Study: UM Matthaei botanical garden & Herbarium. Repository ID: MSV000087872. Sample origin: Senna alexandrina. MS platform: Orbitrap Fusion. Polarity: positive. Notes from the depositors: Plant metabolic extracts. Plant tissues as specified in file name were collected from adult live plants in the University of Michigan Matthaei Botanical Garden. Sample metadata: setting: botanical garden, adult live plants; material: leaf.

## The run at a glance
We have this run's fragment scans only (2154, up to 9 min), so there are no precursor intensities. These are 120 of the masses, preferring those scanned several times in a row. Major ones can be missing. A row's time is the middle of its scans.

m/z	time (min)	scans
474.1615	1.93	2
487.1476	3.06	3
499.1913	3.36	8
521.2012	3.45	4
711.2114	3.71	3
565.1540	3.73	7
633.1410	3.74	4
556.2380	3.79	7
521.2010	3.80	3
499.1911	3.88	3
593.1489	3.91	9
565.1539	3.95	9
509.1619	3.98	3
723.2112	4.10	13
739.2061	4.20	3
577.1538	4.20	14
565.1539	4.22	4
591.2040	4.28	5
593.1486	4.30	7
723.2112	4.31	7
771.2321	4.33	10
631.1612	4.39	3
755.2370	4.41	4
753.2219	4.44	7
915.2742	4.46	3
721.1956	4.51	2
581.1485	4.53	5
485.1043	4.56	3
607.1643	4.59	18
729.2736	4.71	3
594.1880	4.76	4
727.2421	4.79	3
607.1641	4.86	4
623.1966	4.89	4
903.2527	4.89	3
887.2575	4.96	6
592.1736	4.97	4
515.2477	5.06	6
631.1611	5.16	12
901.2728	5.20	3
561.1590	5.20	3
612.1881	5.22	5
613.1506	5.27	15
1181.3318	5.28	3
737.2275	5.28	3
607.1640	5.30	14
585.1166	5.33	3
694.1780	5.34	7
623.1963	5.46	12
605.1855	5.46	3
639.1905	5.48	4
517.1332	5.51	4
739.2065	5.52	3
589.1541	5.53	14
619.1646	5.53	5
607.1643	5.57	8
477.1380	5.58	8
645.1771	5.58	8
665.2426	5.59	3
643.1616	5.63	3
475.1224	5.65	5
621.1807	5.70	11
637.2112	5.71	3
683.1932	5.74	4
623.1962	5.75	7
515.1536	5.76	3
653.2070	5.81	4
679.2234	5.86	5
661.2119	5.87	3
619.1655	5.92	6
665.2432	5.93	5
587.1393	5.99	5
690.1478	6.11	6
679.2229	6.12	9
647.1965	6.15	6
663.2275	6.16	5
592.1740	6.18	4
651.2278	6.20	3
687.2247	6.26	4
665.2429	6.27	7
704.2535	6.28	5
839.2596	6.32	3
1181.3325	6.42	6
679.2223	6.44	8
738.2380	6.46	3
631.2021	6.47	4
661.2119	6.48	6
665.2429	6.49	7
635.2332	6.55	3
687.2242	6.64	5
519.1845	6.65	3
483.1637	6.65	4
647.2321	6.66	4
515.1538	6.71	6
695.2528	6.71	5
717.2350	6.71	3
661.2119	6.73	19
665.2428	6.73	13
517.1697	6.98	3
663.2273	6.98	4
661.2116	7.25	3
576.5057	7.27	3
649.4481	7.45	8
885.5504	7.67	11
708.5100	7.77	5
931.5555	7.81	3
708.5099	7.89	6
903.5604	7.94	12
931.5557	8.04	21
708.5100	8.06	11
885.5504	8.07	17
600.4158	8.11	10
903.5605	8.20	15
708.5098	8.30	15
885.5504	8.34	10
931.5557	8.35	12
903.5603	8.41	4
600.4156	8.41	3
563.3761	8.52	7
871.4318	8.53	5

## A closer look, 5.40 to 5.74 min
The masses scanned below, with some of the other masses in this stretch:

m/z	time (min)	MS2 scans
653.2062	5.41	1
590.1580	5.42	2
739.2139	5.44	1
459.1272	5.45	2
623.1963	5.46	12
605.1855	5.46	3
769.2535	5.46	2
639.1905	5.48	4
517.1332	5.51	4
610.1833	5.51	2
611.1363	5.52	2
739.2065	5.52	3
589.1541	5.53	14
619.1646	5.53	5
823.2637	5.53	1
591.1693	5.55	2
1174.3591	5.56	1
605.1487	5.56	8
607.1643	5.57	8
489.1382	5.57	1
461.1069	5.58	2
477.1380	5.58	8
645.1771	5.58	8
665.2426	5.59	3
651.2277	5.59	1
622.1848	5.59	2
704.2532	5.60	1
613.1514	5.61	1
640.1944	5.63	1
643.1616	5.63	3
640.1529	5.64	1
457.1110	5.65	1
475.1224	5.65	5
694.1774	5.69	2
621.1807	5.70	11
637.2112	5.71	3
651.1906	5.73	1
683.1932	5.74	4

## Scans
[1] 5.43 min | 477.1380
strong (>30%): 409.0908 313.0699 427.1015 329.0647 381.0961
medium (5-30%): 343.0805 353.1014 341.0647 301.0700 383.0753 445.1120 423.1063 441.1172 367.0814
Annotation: Ion C23H25O11+, likely [M+H]+ of C23H24O11; structure open.
Fragment ions: 445.1120: C22H21O10+ | 441.1172: C23H21O9+ | 427.1015: C22H19O9+ | 423.1063: C23H19O8+ | 409.0908: C22H17O8+ | 383.0753: C20H15O8+ | 381.0961: C21H17O7+ | 367.0814: C20H15O7+ | 353.1014: C20H17O6+ | 343.0805: C18H15O7+ | 341.0647: C18H13O7+ | 329.0647: C17H13O7+ | 301.0700: C16H13O6+

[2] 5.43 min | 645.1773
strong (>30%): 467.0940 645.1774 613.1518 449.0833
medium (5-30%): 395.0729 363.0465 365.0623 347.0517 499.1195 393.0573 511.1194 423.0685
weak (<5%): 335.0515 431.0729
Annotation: Ion C29H34NaO15+, likely [M+Na]+ of C29H34O15; structure open.
Fragment ions: 645.1774: C29H34NaO15+ (precursor) | 613.1518: C28H30NaO14+ | 511.1194: C24H24NaO11+ | 499.1195: C23H24NaO11+ | 467.0940: C22H20NaO10+ | 449.0833: C22H18NaO9+ | 423.0685: C20H16NaO9+ | 395.0729: C19H16NaO8+ | 393.0573: C19H14NaO8+ | 365.0623: C18H14NaO7+ | 363.0465: C18H12NaO7+ | 347.0517: C18H12NaO6+ | 335.0515: C17H12NaO6+

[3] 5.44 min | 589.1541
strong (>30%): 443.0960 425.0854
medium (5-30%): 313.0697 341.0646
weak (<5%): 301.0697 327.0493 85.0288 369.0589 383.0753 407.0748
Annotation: Ion C28H29O14+, likely [M+H]+ of C28H28O14; structure open. Likely class: Flavonoids.
Fragment ions: 443.0960: C22H19O10+ | 425.0854: C22H17O9+ | 341.0646: C18H13O7+ | 327.0493: C17H11O7+ | 301.0697: C16H13O6+

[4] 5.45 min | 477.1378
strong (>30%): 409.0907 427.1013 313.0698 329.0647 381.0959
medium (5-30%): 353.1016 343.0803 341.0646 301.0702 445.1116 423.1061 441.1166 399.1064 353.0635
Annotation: Ion C23H25O11+, likely [M+H]+ of C23H24O11; structure open.
Fragment ions: 445.1116: C22H21O10+ | 441.1166: C23H21O9+ | 427.1013: C22H19O9+ | 423.1061: C23H19O8+ | 409.0907: C22H17O8+ | 399.1064: C21H19O8+ | 381.0959: C21H17O7+ | 353.1016: C20H17O6+ | 343.0803: C18H15O7+ | 341.0646: C18H13O7+ | 329.0647: C17H13O7+ | 301.0702: C16H13O6+

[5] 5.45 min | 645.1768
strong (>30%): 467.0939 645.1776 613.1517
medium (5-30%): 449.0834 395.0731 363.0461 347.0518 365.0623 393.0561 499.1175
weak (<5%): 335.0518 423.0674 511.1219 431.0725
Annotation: Ion C29H34NaO15+, likely [M+Na]+ of C29H34O15; structure open. Likely class: Flavonoids.
Fragment ions: 645.1776: C29H34NaO15+ (precursor) | 613.1517: C28H30NaO14+ | 467.0939: C22H20NaO10+ | 449.0834: C22H18NaO9+ | 395.0731: C19H16NaO8+ | 365.0623: C18H14NaO7+ | 363.0461: C18H12NaO7+ | 347.0518: C18H12NaO6+ | 335.0518: C17H12NaO6+

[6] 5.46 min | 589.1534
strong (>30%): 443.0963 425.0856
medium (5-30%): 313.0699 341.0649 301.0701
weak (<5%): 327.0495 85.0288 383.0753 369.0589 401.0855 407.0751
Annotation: Ion C28H29O14+, likely [M+H]+ of C28H28O14; structure open. Likely class: Flavonoids.
Fragment ions: 443.0963: C22H19O10+ | 425.0856: C22H17O9+ | 341.0649: C18H13O7+ | 327.0495: C17H11O7+ | 301.0701: C16H13O6+

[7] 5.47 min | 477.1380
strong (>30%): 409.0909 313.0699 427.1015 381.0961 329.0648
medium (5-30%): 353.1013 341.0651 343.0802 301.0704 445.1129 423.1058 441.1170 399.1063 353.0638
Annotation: Ion C23H25O11+, likely [M+H]+ of C23H24O11; structure open.
Fragment ions: 445.1129: C22H21O10+ | 441.1170: C23H21O9+ | 427.1015: C22H19O9+ | 423.1058: C23H19O8+ | 409.0909: C22H17O8+ | 399.1063: C21H19O8+ | 381.0961: C21H17O7+ | 353.1013: C20H17O6+ | 343.0802: C18H15O7+ | 341.0651: C18H13O7+ | 329.0648: C17H13O7+ | 301.0704: C16H13O6+

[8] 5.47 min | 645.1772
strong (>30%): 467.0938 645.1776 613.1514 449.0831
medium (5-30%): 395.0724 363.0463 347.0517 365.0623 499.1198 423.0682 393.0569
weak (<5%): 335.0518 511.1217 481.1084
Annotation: Ion C29H34NaO15+, likely [M+Na]+ of C29H34O15; structure open.
Fragment ions: 645.1776: C29H34NaO15+ (precursor) | 613.1514: C28H30NaO14+ | 499.1198: C23H24NaO11+ | 467.0938: C22H20NaO10+ | 449.0831: C22H18NaO9+ | 423.0682: C20H16NaO9+ | 395.0724: C19H16NaO8+ | 393.0569: C19H14NaO8+ | 365.0623: C18H14NaO7+ | 363.0463: C18H12NaO7+ | 347.0517: C18H12NaO6+ | 335.0518: C17H12NaO6+

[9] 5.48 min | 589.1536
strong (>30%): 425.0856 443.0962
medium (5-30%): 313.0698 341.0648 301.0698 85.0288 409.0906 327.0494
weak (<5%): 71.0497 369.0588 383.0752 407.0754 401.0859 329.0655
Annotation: Ion C28H29O14+, likely [M+H]+ of C28H28O14; structure open.
Fragment ions: 443.0962: C22H19O10+ | 425.0856: C22H17O9+ | 409.0906: C22H17O8+ | 383.0752: C20H15O8+ | 341.0648: C18H13O7+ | 327.0494: C17H11O7+ | 301.0698: C16H13O6+ | 85.0288: C4H5O2+ | 71.0497: C4H7O+

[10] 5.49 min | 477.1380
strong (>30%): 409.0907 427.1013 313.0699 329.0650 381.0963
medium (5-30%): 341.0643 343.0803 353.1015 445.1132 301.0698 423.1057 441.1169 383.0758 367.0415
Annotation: Ion C23H25O11+, likely [M+H]+ of C23H24O11; structure open.
Fragment ions: 445.1132: C22H21O10+ | 441.1169: C23H21O9+ | 427.1013: C22H19O9+ | 423.1057: C23H19O8+ | 409.0907: C22H17O8+ | 383.0758: C20H15O8+ | 381.0963: C21H17O7+ | 353.1015: C20H17O6+ | 343.0803: C18H15O7+ | 341.0643: C18H13O7+ | 329.0650: C17H13O7+ | 301.0698: C16H13O6+

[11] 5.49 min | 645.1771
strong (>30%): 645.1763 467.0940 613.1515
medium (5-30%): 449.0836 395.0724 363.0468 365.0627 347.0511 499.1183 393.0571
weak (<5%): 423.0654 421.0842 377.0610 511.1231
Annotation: Ion C29H34NaO15+, likely [M+Na]+ of C29H34O15; structure open.
Fragment ions: 645.1763: C29H34NaO15+ (precursor) | 613.1515: C28H30NaO14+ | 467.0940: C22H20NaO10+ | 449.0836: C22H18NaO9+ | 395.0724: C19H16NaO8+ | 393.0571: C19H14NaO8+ | 365.0627: C18H14NaO7+ | 363.0468: C18H12NaO7+

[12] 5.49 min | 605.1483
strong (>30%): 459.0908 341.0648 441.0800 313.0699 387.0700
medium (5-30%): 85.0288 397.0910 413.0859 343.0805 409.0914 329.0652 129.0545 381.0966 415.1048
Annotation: Ion C28H29O15+, likely [M+H]+ of C28H28O15; structure open.
Fragment ions: 459.0908: C22H19O11+ | 441.0800: C22H17O10+ | 415.1048: C21H19O9+ | 413.0859: C21H17O9+ | 409.0914: C22H17O8+ | 397.0910: C21H17O8+ | 387.0700: C19H15O9+ | 381.0966: C21H17O7+ | 343.0805: C18H15O7+ | 341.0648: C18H13O7+ | 329.0652: C17H13O7+ | 129.0545: C6H9O3+ | 85.0288: C4H5O2+

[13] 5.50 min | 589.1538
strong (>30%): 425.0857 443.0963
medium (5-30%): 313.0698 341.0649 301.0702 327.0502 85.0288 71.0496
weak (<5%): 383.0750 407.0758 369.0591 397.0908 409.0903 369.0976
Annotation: Ion C28H29O14+, likely [M+H]+ of C28H28O14; structure open.
Fragment ions: 443.0963: C22H19O10+ | 425.0857: C22H17O9+ | 407.0758: C22H15O8+ | 383.0750: C20H15O8+ | 369.0591: C19H13O8+ | 341.0649: C18H13O7+ | 327.0502: C17H11O7+ | 301.0702: C16H13O6+ | 85.0288: C4H5O2+ | 71.0496: C4H7O+

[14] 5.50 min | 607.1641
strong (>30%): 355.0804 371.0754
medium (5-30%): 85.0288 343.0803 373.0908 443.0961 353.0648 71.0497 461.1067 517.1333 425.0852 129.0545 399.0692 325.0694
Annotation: Ion C28H31O15+, likely [M+H]+ of C28H30O15; structure open.
Fragment ions: 517.1333: C25H25O12+ | 461.1067: C22H21O11+ | 443.0961: C22H19O10+ | 425.0852: C22H17O9+ | 373.0908: C19H17O8+ | 371.0754: C19H15O8+ | 355.0804: C19H15O7+ | 353.0648: C19H13O7+ | 343.0803: C18H15O7+ | 325.0694: C18H13O6+ | 129.0545: C6H9O3+ | 85.0288: C4H5O2+ | 71.0497: C4H7O+

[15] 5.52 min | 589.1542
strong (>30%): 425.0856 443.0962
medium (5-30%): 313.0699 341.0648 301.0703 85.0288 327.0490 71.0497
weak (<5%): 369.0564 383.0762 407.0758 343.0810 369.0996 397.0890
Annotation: Ion C28H29O14+, likely [M+H]+ of C28H28O14; structure open.
Fragment ions: 443.0962: C22H19O10+ | 425.0856: C22H17O9+ | 383.0762: C20H15O8+ | 341.0648: C18H13O7+ | 327.0490: C17H11O7+ | 301.0703: C16H13O6+ | 85.0288: C4H5O2+ | 71.0497: C4H7O+

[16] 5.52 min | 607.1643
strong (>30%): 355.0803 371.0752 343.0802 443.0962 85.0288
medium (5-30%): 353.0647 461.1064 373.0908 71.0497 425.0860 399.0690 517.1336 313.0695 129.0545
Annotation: Ion C28H31O15+, likely [M+H]+ of C28H30O15; structure open.
Fragment ions: 517.1336: C25H25O12+ | 461.1064: C22H21O11+ | 443.0962: C22H19O10+ | 425.0860: C22H17O9+ | 373.0908: C19H17O8+ | 371.0752: C19H15O8+ | 355.0803: C19H15O7+ | 353.0647: C19H13O7+ | 343.0802: C18H15O7+ | 129.0545: C6H9O3+ | 85.0288: C4H5O2+ | 71.0497: C4H7O+

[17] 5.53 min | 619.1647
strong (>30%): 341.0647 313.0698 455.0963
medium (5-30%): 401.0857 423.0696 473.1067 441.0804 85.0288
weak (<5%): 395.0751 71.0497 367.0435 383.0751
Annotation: Ion C29H31O15+, likely [M+H]+ of C29H30O15; structure open.
Ranked candidates for C29H30O15 [M+H]+: COC(=O)c1c(OC2OC(C)C(O)C(O)C2O)cc2cc3c(c(O)c2c1C)C(=O)C1(OC)C(=O)C=C(OC)C(O)C1(O)C3=O (in silico) 12% | none of these 88%
Fragment ions: 473.1067: C23H21O11+ | 455.0963: C23H19O10+ | 441.0804: C22H17O10+ | 423.0696: C22H15O9+ | 401.0857: C20H17O9+ | 395.0751: C21H15O8+ | 341.0647: C18H13O7+ | 85.0288: C4H5O2+ | 71.0497: C4H7O+

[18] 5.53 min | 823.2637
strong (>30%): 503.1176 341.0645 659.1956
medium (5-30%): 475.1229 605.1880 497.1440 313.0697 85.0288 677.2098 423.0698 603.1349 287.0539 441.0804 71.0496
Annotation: Small ions: 85.0288 C4H5O2+, 71.0496 C4H7O+.

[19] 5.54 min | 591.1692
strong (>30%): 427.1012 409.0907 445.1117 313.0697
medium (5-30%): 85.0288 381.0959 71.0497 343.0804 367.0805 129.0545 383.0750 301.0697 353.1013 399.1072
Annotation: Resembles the [M+H]+ spectrum of a known compound (CC1OC(c2c(O)cc3oc(-c4ccc(O)cc4)cc(=O)c3c2O)C(OC2OC(C)C(O)C(O)C2O)C(O)C1=O, m/z 561.1603); the precursor differs by +CH2O. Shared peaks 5, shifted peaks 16. So [M+H]+ of C28H30O14. The formula is firmer than the structure.
Fragment ions: 445.1117: C22H21O10+ | 427.1012: C22H19O9+ | 409.0907: C22H17O8+ | 399.1072: C21H19O8+ | 383.0750: C20H15O8+ | 381.0959: C21H17O7+ | 353.1013: C20H17O6+ | 343.0804: C18H15O7+ | 301.0697: C16H13O6+ | 129.0545: C6H9O3+ | 85.0288: C4H5O2+ | 71.0497: C4H7O+

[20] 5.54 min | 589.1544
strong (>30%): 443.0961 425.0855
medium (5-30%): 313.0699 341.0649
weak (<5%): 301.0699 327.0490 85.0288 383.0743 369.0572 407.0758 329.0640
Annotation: Ion C28H29O14+, likely [M+H]+ of C28H28O14; structure open.
Fragment ions: 443.0961: C22H19O10+ | 425.0855: C22H17O9+ | 341.0649: C18H13O7+ | 327.0490: C17H11O7+ | 301.0699: C16H13O6+

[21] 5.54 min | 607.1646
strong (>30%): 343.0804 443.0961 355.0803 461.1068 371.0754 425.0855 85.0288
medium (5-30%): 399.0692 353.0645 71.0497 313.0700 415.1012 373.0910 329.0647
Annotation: Ion C28H31O15+, likely [M+H]+ of C28H30O15; structure open.
Fragment ions: 461.1068: C22H21O11+ | 443.0961: C22H19O10+ | 425.0855: C22H17O9+ | 415.1012: C21H19O9+ | 373.0910: C19H17O8+ | 371.0754: C19H15O8+ | 355.0803: C19H15O7+ | 353.0645: C19H13O7+ | 343.0804: C18H15O7+ | 329.0647: C17H13O7+ | 85.0288: C4H5O2+ | 71.0497: C4H7O+

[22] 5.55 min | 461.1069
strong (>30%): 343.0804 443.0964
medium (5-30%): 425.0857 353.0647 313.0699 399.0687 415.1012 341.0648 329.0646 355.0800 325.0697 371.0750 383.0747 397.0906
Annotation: Ion C22H21O11+, likely [M+H]+ of C22H20O11; structure open.
Fragment ions: 443.0964: C22H19O10+ | 425.0857: C22H17O9+ | 415.1012: C21H19O9+ | 397.0906: C21H17O8+ | 383.0747: C20H15O8+ | 371.0750: C19H15O8+ | 355.0800: C19H15O7+ | 353.0647: C19H13O7+ | 343.0804: C18H15O7+ | 341.0648: C18H13O7+ | 329.0646: C17H13O7+ | 325.0697: C18H13O6+

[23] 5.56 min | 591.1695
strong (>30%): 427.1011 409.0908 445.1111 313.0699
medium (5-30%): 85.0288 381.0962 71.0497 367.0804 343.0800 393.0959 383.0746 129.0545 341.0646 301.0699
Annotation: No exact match. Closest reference: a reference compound, CC1OC(c2c(O)cc3oc(-c4ccc(O)cc4)cc(=O)c3c2O)C(OC2OC(C)C(O)C(O)C2O)C(O)C1=O ([M+H]+ 561.1603), shifted by +30.0106 (+CH2O). 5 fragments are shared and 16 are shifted. Formula C28H30O14, [M+H]+. Treat the relationship as a lead only.
Fragment ions: 445.1111: C22H21O10+ | 427.1011: C22H19O9+ | 409.0908: C22H17O8+ | 383.0746: C20H15O8+ | 381.0962: C21H17O7+ | 343.0800: C18H15O7+ | 341.0646: C18H13O7+ | 301.0699: C16H13O6+ | 129.0545: C6H9O3+ | 85.0288: C4H5O2+ | 71.0497: C4H7O+

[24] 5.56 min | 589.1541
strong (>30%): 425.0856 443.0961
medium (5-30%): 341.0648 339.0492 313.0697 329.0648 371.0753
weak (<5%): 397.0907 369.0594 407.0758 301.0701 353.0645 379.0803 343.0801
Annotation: Ion C28H29O14+, likely [M+H]+ of C28H28O14; structure open.
Fragment ions: 443.0961: C22H19O10+ | 425.0856: C22H17O9+ | 397.0907: C21H17O8+ | 371.0753: C19H15O8+ | 341.0648: C18H13O7+ | 339.0492: C18H11O7+ | 329.0648: C17H13O7+

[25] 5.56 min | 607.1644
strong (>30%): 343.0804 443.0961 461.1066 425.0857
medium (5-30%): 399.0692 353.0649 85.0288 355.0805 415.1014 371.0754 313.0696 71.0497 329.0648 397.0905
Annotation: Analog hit: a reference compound | CC1OC(c2c(O)cc3oc(-c4ccc(O)cc4)cc(=O)c3c2O)C(OC2OC(C)C(O)C(O)C2O)C(O)C1=O | [M+H]+ | delta +46.0055 | +CH2O2. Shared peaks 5, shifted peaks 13. Likely C28H30O15, observed as [M+H]+. Treat the relationship as a lead only.
Fragment ions: 461.1066: C22H21O11+ | 443.0961: C22H19O10+ | 425.0857: C22H17O9+ | 415.1014: C21H19O9+ | 397.0905: C21H17O8+ | 371.0754: C19H15O8+ | 355.0805: C19H15O7+ | 353.0649: C19H13O7+ | 343.0804: C18H15O7+ | 329.0648: C17H13O7+ | 85.0288: C4H5O2+ | 71.0497: C4H7O+

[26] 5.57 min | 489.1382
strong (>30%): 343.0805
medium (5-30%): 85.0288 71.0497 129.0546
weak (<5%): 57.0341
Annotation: Ion C24H25O11+, likely [M+H]+ of C24H24O11; structure open.
Fragment ions: 343.0805: C18H15O7+ | 129.0546: C6H9O3+ | 85.0288: C4H5O2+ | 71.0497: C4H7O+

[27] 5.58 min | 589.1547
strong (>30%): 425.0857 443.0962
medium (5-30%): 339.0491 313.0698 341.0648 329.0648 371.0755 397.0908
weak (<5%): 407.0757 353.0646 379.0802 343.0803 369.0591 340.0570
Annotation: Ion C28H29O14+, likely [M+H]+ of C28H28O14; structure open.
Fragment ions: 443.0962: C22H19O10+ | 425.0857: C22H17O9+ | 407.0757: C22H15O8+ | 397.0908: C21H17O8+ | 379.0802: C21H15O7+ | 371.0755: C19H15O8+ | 369.0591: C19H13O8+ | 353.0646: C19H13O7+ | 343.0803: C18H15O7+ | 341.0648: C18H13O7+ | 339.0491: C18H11O7+ | 329.0648: C17H13O7+

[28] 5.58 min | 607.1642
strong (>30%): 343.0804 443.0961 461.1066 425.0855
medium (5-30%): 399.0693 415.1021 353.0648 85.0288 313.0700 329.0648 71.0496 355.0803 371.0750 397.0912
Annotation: Ion C28H31O15+, likely [M+H]+ of C28H30O15; structure open. Likely class: Flavonoids.
Fragment ions: 461.1066: C22H21O11+ | 443.0961: C22H19O10+ | 425.0855: C22H17O9+ | 415.1021: C21H19O9+ | 399.0693: C20H15O9+ | 397.0912: C21H17O8+ | 371.0750: C19H15O8+ | 355.0803: C19H15O7+ | 353.0648: C19H13O7+ | 343.0804: C18H15O7+ | 329.0648: C17H13O7+ | 85.0288: C4H5O2+ | 71.0496: C4H7O+

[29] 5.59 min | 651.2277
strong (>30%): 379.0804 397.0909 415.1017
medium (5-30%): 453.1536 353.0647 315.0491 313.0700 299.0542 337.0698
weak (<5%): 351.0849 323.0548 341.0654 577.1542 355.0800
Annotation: Ion C31H39O15+, likely [M+H]+ of C31H38O15; structure open. This scan alone may not settle the call.
Fragment ions: 453.1536: C25H25O8+ | 415.1017: C21H19O9+ | 397.0909: C21H17O8+ | 353.0647: C19H13O7+ | 337.0698: C19H13O6+ | 315.0491: C16H11O7+ | 299.0542: C16H11O6+

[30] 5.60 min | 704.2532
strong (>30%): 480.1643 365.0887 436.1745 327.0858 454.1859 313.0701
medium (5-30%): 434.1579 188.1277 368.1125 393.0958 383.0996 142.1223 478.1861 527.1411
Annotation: Candidate ion formulas, none certain: C34H42NO15+ 0.20.

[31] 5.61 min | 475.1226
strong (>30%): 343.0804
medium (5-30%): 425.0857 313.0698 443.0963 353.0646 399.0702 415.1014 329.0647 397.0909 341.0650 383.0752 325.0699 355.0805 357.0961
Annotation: Ion C23H23O11+, likely [M+H]+ of C23H22O11; structure open.
Fragment ions: 443.0963: C22H19O10+ | 425.0857: C22H17O9+ | 415.1014: C21H19O9+ | 399.0702: C20H15O9+ | 397.0909: C21H17O8+ | 383.0752: C20H15O8+ | 357.0961: C19H17O7+ | 355.0805: C19H15O7+ | 353.0646: C19H13O7+ | 343.0804: C18H15O7+ | 341.0650: C18H13O7+ | 329.0647: C17H13O7+ | 325.0699: C18H13O6+

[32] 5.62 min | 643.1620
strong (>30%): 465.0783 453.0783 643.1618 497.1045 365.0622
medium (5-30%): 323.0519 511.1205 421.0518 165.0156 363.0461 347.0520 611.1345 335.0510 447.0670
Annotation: Ion C29H32NaO15+, likely [M+Na]+ of C29H32O15; structure open.
Fragment ions: 643.1618: C29H32NaO15+ (precursor) | 611.1345: C28H28NaO14+ | 511.1205: C24H24NaO11+ | 497.1045: C23H22NaO11+ | 465.0783: C22H18NaO10+ | 453.0783: C21H18NaO10+ | 447.0670: C22H16NaO9+ | 421.0518: C20H14NaO9+ | 365.0622: C18H14NaO7+ | 363.0461: C18H12NaO7+ | 347.0520: C18H12NaO6+ | 323.0519: C16H12NaO6+ | 165.0156: C6H6NaO4+

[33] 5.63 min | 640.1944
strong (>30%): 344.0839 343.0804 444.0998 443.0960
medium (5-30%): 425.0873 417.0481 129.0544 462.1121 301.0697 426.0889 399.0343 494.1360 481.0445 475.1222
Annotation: Ion C29H35O16+, likely [M+H]+ of C29H34O16; structure open. The selected precursor is its M+1 isotope peak.

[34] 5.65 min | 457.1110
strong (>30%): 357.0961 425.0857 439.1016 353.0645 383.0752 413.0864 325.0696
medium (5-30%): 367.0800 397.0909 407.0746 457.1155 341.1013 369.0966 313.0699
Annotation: Elutes with scan 31, and together they fit one molecule, C23H22O11, as [M+H]+ there and [M+H-H2O]+ here. Without that clue: Mass differences fit H2O to 439.1016, CH4O to 425.0857, C2H4O2 to 397.0909, C5H8O4 to 325.0696. Candidate ion formulas, none certain: C23H21O10+ 0.62; C21H22NaO10+ 0.27. Under C23H21O10+: assigned ions: 439.1016 C23H19O9+, 425.0857 C22H17O9+, 413.0864 C21H17O9+, 407.0746 C22H15O8+, 397.0909 C21H17O8+, 383.0752 C20H15O8+, 369.0966 C20H17O7+, 367.0800 C20H15O7+, 357.0961 C19H17O7+, 353.0645 C19H13O7+, 341.1013 C19H17O6+, 325.0696 C18H13O6+.

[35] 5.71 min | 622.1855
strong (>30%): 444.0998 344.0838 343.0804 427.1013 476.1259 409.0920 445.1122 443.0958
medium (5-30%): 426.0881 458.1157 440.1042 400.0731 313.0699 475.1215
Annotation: Ion formula C29H33O15+; adduct and structure open. The selected precursor is its M+1 isotope peak.

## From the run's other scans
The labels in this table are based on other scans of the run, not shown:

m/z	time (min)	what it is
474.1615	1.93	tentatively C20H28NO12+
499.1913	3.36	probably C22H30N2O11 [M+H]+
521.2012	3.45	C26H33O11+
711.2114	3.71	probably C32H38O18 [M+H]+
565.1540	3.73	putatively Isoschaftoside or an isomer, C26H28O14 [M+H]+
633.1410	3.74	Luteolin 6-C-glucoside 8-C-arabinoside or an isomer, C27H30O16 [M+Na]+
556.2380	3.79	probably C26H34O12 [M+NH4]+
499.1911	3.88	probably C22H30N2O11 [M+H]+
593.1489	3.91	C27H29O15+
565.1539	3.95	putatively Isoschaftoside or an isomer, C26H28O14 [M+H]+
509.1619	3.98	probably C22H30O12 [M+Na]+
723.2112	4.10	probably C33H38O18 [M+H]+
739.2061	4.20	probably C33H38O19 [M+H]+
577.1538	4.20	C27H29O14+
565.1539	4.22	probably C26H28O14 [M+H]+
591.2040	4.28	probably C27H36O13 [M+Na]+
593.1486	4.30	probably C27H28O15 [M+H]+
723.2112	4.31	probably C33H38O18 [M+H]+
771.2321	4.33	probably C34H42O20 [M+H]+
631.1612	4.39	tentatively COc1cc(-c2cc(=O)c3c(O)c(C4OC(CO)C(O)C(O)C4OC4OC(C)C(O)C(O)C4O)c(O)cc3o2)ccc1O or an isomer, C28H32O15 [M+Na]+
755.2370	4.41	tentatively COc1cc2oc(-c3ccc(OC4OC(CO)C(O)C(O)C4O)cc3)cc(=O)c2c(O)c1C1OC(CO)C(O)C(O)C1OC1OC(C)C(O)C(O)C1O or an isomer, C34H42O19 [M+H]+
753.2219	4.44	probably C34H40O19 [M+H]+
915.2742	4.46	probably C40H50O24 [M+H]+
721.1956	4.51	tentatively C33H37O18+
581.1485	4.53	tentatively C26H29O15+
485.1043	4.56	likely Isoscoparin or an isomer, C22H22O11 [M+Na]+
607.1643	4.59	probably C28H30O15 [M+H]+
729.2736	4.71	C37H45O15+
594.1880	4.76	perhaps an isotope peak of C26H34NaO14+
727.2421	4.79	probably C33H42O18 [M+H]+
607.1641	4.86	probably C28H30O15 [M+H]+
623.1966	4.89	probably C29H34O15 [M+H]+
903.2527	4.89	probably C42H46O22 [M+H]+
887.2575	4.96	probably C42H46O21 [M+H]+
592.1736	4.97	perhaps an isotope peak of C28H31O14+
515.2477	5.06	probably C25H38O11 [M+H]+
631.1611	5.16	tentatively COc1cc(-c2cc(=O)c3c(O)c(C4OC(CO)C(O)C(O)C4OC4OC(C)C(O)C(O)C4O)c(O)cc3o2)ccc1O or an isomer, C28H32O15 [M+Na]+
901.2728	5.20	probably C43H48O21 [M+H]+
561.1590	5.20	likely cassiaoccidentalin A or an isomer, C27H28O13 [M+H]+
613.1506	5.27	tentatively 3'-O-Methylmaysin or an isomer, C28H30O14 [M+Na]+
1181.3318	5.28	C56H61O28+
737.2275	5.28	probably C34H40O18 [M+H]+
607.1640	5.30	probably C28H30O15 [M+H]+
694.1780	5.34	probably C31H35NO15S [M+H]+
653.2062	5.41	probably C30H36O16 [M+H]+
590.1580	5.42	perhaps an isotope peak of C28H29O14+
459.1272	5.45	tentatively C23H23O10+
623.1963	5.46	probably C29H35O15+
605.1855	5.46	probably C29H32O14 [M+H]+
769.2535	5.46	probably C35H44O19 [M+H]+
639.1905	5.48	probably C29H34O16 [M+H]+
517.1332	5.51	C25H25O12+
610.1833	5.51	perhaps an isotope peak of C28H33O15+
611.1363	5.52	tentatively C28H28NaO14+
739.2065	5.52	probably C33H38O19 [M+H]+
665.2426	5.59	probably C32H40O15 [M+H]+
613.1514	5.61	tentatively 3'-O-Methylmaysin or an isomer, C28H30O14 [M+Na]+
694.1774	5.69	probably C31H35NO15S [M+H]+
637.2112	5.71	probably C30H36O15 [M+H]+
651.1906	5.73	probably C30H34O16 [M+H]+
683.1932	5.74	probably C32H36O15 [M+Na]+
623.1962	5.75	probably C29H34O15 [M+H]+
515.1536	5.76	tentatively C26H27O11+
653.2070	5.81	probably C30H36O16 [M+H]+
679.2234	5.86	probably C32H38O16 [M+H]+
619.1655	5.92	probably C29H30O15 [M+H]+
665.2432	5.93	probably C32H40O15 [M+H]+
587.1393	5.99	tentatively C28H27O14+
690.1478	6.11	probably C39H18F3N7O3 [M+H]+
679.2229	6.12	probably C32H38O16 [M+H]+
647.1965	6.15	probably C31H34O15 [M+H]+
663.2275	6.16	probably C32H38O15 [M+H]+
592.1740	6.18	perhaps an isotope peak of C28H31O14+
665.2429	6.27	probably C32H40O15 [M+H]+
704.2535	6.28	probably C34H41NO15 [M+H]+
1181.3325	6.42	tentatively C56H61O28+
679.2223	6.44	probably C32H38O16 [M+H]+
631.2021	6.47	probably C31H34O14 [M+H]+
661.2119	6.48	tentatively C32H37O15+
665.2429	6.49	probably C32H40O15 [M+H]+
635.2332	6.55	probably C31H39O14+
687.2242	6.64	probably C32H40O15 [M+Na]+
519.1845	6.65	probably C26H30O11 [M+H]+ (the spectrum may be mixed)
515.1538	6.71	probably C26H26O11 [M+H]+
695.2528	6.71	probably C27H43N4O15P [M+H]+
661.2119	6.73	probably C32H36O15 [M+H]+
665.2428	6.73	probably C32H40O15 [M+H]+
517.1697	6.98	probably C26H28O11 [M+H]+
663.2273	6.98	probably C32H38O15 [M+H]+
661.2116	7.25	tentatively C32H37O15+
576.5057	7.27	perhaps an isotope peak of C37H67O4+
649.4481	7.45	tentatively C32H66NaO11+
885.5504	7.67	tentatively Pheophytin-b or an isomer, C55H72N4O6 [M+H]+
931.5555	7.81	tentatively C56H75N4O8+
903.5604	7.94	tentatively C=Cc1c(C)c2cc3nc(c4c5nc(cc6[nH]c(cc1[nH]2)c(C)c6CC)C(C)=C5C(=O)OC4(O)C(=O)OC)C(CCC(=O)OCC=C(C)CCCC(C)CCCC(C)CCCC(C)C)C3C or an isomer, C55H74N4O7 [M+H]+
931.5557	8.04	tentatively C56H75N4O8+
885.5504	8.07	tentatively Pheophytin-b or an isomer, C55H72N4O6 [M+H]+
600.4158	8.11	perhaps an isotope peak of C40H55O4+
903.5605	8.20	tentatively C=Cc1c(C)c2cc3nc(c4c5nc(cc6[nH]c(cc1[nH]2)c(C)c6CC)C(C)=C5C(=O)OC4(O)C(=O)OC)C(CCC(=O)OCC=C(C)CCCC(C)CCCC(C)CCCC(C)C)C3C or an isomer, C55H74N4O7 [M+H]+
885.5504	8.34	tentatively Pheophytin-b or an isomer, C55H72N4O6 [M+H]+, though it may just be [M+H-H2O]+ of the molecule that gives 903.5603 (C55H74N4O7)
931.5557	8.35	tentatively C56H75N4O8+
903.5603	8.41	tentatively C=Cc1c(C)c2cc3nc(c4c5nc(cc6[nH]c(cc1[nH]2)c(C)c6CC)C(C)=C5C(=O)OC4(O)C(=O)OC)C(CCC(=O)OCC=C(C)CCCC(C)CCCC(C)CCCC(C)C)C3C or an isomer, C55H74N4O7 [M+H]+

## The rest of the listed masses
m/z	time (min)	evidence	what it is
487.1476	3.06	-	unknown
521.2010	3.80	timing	probably [M+H-H2O]+ of the molecule that gives 556.2380 (C26H34O12)
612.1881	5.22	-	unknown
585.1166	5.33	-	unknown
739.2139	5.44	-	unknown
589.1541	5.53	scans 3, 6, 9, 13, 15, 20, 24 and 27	probably C28H28O14 [M+H]+
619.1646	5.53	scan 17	probably C29H30O15 [M+H]+
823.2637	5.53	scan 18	unknown
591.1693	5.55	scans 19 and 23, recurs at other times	probably C28H30O14 [M+H]+ (perhaps background, or a peak's tail)
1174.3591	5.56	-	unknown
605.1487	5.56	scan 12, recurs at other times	probably C28H28O15 [M+H]+ (perhaps background, or a peak's tail)
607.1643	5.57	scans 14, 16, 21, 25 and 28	probably C28H30O15 [M+H]+
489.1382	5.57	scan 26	probably C24H24O11 [M+H]+
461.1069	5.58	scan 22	probably C22H20O11 [M+H]+
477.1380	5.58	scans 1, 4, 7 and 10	probably C23H24O11 [M+H]+
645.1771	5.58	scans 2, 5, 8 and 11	probably C29H34O15 [M+Na]+
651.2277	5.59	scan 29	probably C31H38O15 [M+H]+
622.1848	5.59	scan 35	perhaps an isotope peak of C29H33O15+
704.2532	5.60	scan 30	unknown
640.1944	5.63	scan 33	perhaps an isotope peak of C29H35O16+
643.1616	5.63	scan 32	probably C29H32O15 [M+Na]+
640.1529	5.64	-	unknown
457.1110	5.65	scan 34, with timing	probably [M+H-H2O]+ of the molecule that gives 475.1224 (C23H22O11)
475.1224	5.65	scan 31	probably C23H22O11 [M+H]+
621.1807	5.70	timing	probably [M+H]+ of the molecule that gives 643.1616 (C29H32O15)
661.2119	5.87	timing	probably [M+H-H2O]+ of the molecule that gives 679.2234 (C32H38O16)
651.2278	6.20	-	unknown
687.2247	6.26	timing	probably [M+Na]+ of the molecule that gives 665.2429 (C32H40O15)
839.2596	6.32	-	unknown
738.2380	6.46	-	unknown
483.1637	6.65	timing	probably [M+H-2H2O]+ of the molecule that gives 519.1845 (C26H30O11)
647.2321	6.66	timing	probably [M+H-H2O]+ of the molecule that gives 665.2428 (C32H40O15)
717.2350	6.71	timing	probably [M+Na]+ of the molecule that gives 695.2528 (C27H43N4O15P)
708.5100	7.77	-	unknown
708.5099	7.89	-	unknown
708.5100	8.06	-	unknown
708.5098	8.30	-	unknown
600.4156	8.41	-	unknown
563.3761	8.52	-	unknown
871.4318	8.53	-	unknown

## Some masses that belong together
- At 3.79 min, 2 masses probably come from one molecule, C26H34O12: 556.2380 [M+NH4]+ and 521.2010 [M+H-H2O]+.
- At 5.63 min, 2 masses probably come from one molecule, C29H32O15: 643.1616 [M+Na]+ and 621.1807 [M+H]+.
- At 5.65 min, 2 masses probably come from one molecule, C23H22O11: 475.1224 [M+H]+ and 457.1110 [M+H-H2O]+.
- At 5.86 min, 2 masses probably come from one molecule, C32H38O16: 679.2234 [M+H]+ and 661.2119 [M+H-H2O]+.
- At 6.27 min, 2 masses probably come from one molecule, C32H40O15: 665.2429 [M+H]+ and 687.2247 [M+Na]+.
- At 6.65 min, 2 masses probably come from one molecule, C26H30O11: 519.1845 [M+H]+ and 483.1637 [M+H-2H2O]+.
- At 6.71 min, 2 masses probably come from one molecule, C27H43N4O15P: 695.2528 [M+H]+ and 717.2350 [M+Na]+.
- At 6.73 min, 2 masses probably come from one molecule, C32H40O15: 665.2428 [M+H]+ and 647.2321 [M+H-H2O]+.